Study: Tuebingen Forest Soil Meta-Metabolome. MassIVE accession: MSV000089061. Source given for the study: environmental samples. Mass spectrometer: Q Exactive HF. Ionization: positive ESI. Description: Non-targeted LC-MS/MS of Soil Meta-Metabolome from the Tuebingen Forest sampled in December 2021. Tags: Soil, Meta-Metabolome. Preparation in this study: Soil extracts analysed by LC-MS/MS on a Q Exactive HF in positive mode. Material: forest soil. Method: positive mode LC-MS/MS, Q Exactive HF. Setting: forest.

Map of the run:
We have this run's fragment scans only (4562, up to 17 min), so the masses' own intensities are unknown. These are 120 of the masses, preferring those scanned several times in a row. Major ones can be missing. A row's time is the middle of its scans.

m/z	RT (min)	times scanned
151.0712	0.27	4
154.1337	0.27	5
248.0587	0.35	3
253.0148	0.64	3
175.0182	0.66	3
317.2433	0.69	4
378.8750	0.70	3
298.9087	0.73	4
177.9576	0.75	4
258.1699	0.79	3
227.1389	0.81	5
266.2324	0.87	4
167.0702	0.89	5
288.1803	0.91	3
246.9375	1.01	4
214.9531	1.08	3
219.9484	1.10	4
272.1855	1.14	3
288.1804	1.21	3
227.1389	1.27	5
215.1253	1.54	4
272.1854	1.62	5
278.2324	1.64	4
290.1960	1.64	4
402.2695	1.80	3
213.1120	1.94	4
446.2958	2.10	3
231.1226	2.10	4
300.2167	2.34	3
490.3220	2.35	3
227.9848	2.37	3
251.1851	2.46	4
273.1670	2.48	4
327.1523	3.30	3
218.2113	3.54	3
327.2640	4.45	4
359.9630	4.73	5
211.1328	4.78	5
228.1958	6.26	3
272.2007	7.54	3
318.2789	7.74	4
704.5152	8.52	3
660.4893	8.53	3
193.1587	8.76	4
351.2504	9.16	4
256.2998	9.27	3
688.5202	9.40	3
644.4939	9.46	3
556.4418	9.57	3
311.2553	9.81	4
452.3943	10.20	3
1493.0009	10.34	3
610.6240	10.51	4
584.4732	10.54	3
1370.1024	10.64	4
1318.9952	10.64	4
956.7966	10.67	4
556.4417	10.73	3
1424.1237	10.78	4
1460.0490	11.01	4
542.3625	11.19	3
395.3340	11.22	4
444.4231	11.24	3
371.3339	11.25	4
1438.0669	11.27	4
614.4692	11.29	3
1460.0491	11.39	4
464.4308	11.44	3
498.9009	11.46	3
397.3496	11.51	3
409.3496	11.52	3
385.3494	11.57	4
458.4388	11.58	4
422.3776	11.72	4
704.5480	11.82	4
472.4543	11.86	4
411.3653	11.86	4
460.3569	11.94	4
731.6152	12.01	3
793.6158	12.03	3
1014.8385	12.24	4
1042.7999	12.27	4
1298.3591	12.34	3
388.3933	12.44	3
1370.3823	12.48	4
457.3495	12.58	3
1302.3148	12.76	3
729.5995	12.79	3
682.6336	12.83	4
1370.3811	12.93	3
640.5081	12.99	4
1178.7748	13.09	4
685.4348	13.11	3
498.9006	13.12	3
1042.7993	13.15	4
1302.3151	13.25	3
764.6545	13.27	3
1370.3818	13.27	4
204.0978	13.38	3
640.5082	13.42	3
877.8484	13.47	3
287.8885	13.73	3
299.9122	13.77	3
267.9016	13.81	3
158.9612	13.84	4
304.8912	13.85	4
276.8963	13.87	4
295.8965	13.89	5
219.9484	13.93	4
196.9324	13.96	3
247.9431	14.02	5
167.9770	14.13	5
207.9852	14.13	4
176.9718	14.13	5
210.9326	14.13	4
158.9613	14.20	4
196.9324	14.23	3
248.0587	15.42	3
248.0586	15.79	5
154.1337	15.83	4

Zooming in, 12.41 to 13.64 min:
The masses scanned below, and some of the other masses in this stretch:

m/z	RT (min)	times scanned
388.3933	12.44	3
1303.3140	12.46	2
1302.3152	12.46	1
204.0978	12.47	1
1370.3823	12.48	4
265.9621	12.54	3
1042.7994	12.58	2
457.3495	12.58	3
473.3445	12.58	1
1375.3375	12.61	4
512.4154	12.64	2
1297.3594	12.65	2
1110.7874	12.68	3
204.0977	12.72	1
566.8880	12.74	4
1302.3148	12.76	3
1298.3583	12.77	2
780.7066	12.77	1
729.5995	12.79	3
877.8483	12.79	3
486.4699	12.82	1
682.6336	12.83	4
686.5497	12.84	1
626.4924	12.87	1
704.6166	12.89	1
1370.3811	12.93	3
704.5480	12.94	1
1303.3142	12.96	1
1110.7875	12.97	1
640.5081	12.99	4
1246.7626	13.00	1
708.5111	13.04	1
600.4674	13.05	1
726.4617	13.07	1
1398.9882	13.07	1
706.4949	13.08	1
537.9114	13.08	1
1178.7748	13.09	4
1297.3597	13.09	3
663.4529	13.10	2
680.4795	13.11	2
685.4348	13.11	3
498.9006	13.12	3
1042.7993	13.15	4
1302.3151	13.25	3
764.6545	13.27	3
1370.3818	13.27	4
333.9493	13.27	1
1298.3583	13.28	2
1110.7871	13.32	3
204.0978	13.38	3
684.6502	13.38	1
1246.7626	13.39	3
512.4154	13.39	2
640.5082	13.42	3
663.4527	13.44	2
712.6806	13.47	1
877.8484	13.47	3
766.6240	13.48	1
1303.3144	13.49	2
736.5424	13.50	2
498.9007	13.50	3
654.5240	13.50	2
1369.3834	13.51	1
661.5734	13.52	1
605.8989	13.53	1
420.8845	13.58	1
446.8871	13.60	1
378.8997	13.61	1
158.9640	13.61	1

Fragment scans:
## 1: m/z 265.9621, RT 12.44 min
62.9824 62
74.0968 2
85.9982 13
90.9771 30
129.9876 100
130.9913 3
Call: Likely inorganic or metal-containing ion. (p = 0.80)

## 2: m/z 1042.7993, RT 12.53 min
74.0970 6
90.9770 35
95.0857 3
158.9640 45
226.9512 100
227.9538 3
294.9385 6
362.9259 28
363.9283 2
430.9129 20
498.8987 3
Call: Likely salt cluster ion. (p = 0.90)

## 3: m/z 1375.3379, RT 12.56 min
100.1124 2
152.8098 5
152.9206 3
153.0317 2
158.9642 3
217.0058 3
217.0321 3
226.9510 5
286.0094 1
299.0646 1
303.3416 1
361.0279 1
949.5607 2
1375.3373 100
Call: Fragments with one fitting formula: 100.1124 C6H14N+.

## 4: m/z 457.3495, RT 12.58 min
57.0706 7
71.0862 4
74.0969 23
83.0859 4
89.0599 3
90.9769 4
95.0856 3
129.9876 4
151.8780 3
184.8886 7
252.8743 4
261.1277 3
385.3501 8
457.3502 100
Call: Fragments with one fitting formula: 95.0856 C7H11+, 89.0599 C4H9O2+, 83.0859 C6H11+, 74.0969 C4H12N+, 71.0862 C5H11+.

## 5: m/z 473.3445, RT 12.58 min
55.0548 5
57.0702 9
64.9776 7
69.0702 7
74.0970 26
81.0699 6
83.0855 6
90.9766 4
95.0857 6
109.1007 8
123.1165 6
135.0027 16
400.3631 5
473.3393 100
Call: Fragments with one fitting formula: 95.0857 C7H11+, 83.0855 C6H11+, 81.0699 C6H9+, 74.0970 C4H12N+, 69.0702 C5H9+, 57.0702 C4H9+, 55.0548 C4H7+.

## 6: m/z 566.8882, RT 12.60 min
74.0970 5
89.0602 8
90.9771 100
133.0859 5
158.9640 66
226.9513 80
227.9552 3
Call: Likely salt cluster ion. (p = 0.80)

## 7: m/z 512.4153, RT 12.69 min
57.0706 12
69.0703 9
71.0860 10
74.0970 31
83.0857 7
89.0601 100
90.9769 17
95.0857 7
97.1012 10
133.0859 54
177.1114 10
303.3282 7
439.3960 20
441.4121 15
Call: Ion formula C26H58NO8+; adduct and structure open. (p = 0.95). Likely class: Organooxygen compounds.
Assigned peaks:
- m/z 133.0859 C6H13O3+
- m/z 97.1012 C7H13+
- m/z 95.0857 C7H11+
- m/z 89.0601 C4H9O2+
- m/z 83.0857 C6H11+
- m/z 71.0860 C5H11+
- m/z 69.0703 C5H9+
- m/z 57.0706 C4H9+

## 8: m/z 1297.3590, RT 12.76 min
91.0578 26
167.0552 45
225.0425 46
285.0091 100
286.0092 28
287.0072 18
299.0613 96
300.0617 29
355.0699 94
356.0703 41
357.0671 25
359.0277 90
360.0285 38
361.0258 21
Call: Likely siloxane background ion. (p = 0.95)

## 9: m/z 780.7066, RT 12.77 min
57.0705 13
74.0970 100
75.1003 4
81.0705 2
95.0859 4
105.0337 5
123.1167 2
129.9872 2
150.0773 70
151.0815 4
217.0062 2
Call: Ion formula probably C48H94NO6+. (p = 0.75).
Assigned peaks:
- m/z 150.0773 C5H12NO4+
- m/z 105.0337 C7H5O+
- m/z 57.0705 C4H9+

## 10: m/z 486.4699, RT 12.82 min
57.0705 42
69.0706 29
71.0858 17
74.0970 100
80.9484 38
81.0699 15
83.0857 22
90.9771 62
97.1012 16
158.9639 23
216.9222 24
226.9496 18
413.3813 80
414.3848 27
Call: Fragments with one fitting formula: 97.1012 C7H13+, 83.0857 C6H11+, 81.0699 C6H9+, 74.0970 C4H12N+, 71.0858 C5H11+, 57.0705 C4H9+.

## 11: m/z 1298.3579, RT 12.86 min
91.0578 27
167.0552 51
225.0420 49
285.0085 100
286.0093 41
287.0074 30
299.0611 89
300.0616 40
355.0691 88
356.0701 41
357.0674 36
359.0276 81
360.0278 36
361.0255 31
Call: Likely siloxane background ion. (p = 0.95)

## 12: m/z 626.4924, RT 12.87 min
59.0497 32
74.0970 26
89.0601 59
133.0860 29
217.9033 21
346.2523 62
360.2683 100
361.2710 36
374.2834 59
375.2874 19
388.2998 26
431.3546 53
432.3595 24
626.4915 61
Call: Fragments with one fitting formula: 133.0860 C6H13O3+, 89.0601 C4H9O2+, 74.0970 C4H12N+, 59.0497 C3H7O+.

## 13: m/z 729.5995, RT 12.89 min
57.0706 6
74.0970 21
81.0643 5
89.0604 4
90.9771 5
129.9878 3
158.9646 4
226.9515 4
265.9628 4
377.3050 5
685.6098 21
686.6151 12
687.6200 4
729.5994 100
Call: Fragments with one fitting formula: 89.0604 C4H9O2+, 74.0970 C4H12N+.

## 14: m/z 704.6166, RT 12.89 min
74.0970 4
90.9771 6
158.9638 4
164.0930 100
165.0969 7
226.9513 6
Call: Lipid Cer 42:1;O4 (C42H83NO5, [M+Na]+); chains and positions are not fixed. This ion alone may not settle the call. (p = 0.92).
Assigned peaks:
- m/z 164.0930 C6H14NO4+
- m/z 74.0970 C4H12N+

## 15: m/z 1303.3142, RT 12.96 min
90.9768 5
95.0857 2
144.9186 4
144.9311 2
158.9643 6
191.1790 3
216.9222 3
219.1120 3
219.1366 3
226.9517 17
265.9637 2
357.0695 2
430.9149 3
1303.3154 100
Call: Fragments with one fitting formula: 95.0857 C7H11+.

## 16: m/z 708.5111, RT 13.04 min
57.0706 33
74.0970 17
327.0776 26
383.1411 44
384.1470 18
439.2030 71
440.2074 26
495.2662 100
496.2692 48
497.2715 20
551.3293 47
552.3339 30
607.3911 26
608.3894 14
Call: Fragments with one fitting formula: 74.0970 C4H12N+.

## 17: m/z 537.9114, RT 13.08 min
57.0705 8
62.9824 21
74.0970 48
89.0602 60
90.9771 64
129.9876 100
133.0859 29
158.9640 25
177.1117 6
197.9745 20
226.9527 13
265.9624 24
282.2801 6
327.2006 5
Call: Likely inorganic or metal-containing ion. (p = 0.80)

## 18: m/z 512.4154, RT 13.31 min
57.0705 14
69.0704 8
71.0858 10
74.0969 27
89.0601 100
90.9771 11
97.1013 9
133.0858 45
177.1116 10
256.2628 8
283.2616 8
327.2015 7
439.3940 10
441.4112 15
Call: Ion formula C26H58NO8+; adduct and structure open. (p = 0.95). Likely class: Organooxygen compounds.
Assigned peaks:
- m/z 327.2015 C14H31O8+
- m/z 133.0858 C6H13O3+
- m/z 97.1013 C7H13+
- m/z 89.0601 C4H9O2+
- m/z 71.0858 C5H11+
- m/z 69.0704 C5H9+
- m/z 57.0705 C4H9+

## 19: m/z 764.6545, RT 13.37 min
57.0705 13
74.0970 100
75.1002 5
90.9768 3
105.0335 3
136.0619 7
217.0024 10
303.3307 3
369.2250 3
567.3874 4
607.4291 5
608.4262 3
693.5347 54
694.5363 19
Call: Fragments with one fitting formula: 136.0619 C5H6N5+, 74.0970 C4H12N+.

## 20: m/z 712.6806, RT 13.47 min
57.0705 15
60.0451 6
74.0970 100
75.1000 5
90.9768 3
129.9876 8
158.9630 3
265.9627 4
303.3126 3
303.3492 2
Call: Tentative formulas, best first: C44H90NO5+ 0.85. Fragments with one fitting formula: 74.0970 C4H12N+, 57.0705 C4H9+.

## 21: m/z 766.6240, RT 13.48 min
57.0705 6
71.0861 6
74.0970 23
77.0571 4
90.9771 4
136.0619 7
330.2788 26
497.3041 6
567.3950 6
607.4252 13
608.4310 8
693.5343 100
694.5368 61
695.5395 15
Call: Fragments with one fitting formula: 136.0619 C5H6N5+, 74.0970 C4H12N+, 71.0861 C5H11+, 57.0705 C4H9+.

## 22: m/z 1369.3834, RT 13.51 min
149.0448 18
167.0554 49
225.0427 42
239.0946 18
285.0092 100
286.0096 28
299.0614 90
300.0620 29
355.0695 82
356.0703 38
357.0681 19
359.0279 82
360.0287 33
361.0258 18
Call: Likely siloxane background ion. (p = 0.95)

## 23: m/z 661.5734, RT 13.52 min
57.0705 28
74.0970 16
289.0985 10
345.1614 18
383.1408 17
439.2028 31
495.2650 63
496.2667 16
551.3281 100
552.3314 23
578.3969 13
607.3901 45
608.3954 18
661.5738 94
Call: Ion formula C40H78NaO5+; adduct and structure open. This ion alone may not settle the call. Much of the strong signal is not assigned to this ion.

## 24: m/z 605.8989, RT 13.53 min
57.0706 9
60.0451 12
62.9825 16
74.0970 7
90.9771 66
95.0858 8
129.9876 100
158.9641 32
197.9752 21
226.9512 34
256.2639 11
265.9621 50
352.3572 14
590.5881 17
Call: Likely inorganic or metal-containing ion. (p = 0.80)

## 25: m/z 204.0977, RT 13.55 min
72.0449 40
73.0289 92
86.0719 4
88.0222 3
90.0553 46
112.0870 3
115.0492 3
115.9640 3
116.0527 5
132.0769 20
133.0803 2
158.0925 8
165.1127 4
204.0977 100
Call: Ion formula probably C7H14N3O4+. (p = 0.82).
Assigned peaks:
- m/z 204.0977 C7H14N3O4+ (precursor)
- m/z 158.0925 C6H12N3O2+ (loss of CH2O2)
- m/z 132.0769 C4H10N3O2+ (loss of C3H4O2)
- m/z 90.0553 C3H8NO2+
- m/z 86.0719 C3H8N3+
- m/z 73.0289 C3H5O2+
- m/z 72.0449 C3H6NO+

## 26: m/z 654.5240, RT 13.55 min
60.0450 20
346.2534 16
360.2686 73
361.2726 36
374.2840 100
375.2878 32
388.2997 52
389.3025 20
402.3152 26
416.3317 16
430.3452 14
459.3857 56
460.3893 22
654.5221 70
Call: Fragments with one fitting formula: 60.0450 C2H6NO+.

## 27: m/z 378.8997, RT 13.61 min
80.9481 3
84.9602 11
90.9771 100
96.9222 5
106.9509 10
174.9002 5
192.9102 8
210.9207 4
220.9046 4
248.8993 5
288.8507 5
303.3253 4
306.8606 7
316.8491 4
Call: Likely inorganic or metal-containing ion. (p = 0.80)

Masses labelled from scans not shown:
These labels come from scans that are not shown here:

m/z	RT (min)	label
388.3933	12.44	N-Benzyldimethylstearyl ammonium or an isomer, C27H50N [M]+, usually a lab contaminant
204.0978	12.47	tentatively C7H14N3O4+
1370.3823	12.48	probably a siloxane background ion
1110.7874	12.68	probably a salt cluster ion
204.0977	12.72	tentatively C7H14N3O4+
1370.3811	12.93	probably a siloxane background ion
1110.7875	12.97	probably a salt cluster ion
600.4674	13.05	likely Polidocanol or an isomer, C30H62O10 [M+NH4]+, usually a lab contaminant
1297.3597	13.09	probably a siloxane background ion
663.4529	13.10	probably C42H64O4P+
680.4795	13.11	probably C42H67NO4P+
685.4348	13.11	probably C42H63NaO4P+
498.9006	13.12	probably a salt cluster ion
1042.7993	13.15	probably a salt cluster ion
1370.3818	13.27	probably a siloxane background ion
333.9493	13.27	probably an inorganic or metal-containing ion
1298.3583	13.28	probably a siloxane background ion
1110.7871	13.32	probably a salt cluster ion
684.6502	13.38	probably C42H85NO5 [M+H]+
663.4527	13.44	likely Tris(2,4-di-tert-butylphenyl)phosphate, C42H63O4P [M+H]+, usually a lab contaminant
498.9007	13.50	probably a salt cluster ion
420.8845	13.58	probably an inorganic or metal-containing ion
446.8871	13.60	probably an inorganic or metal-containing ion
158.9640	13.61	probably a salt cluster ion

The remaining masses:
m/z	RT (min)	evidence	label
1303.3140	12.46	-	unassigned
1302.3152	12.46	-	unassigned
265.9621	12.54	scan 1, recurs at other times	probably an inorganic or metal-containing ion (perhaps background, or a peak's tail)
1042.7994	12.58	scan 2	probably a salt cluster ion
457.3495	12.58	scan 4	unassigned
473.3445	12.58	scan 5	unassigned
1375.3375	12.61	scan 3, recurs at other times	unassigned (perhaps background, or a peak's tail)
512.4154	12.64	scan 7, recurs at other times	C26H58NO8+ (perhaps background, or a peak's tail)
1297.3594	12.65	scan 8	probably a siloxane background ion
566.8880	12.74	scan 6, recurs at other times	probably a salt cluster ion (perhaps background, or a peak's tail)
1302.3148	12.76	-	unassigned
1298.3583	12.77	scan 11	probably a siloxane background ion
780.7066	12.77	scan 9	tentatively C48H94NO6+
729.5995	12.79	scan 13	unassigned
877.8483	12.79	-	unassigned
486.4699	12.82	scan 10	unassigned
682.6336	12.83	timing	probably [M+H]+ of the molecule that gives 704.6166 (likely Cer 42:1;O4)
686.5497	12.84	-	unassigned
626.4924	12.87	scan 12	unassigned
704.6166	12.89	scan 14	likely Cer 42:1;O4, C42H83NO5 [M+Na]+
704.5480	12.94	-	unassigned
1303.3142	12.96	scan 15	unassigned
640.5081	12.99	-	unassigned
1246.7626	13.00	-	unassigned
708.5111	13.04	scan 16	unassigned
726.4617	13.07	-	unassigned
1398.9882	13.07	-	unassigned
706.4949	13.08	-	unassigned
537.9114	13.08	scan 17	probably an inorganic or metal-containing ion
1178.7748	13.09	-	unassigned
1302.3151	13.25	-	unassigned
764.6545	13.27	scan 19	unassigned
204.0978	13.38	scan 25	tentatively C7H14N3O4+
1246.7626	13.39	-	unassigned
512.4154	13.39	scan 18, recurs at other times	C26H58NO8+ (perhaps background, or a peak's tail)
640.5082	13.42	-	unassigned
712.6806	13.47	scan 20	unassigned
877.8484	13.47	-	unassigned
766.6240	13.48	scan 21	unassigned
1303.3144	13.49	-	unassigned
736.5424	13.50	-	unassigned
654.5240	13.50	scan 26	unassigned
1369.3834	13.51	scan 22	probably a siloxane background ion
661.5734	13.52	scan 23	probably C40H78NaO5+ (the spectrum may be mixed)
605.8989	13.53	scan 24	probably an inorganic or metal-containing ion
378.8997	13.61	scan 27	probably an inorganic or metal-containing ion

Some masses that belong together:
- At 12.89 min, 2 masses probably come from one molecule, likely Cer 42:1;O4 (C42H83NO5): 704.6166 [M+Na]+ and 682.6336 [M+H]+.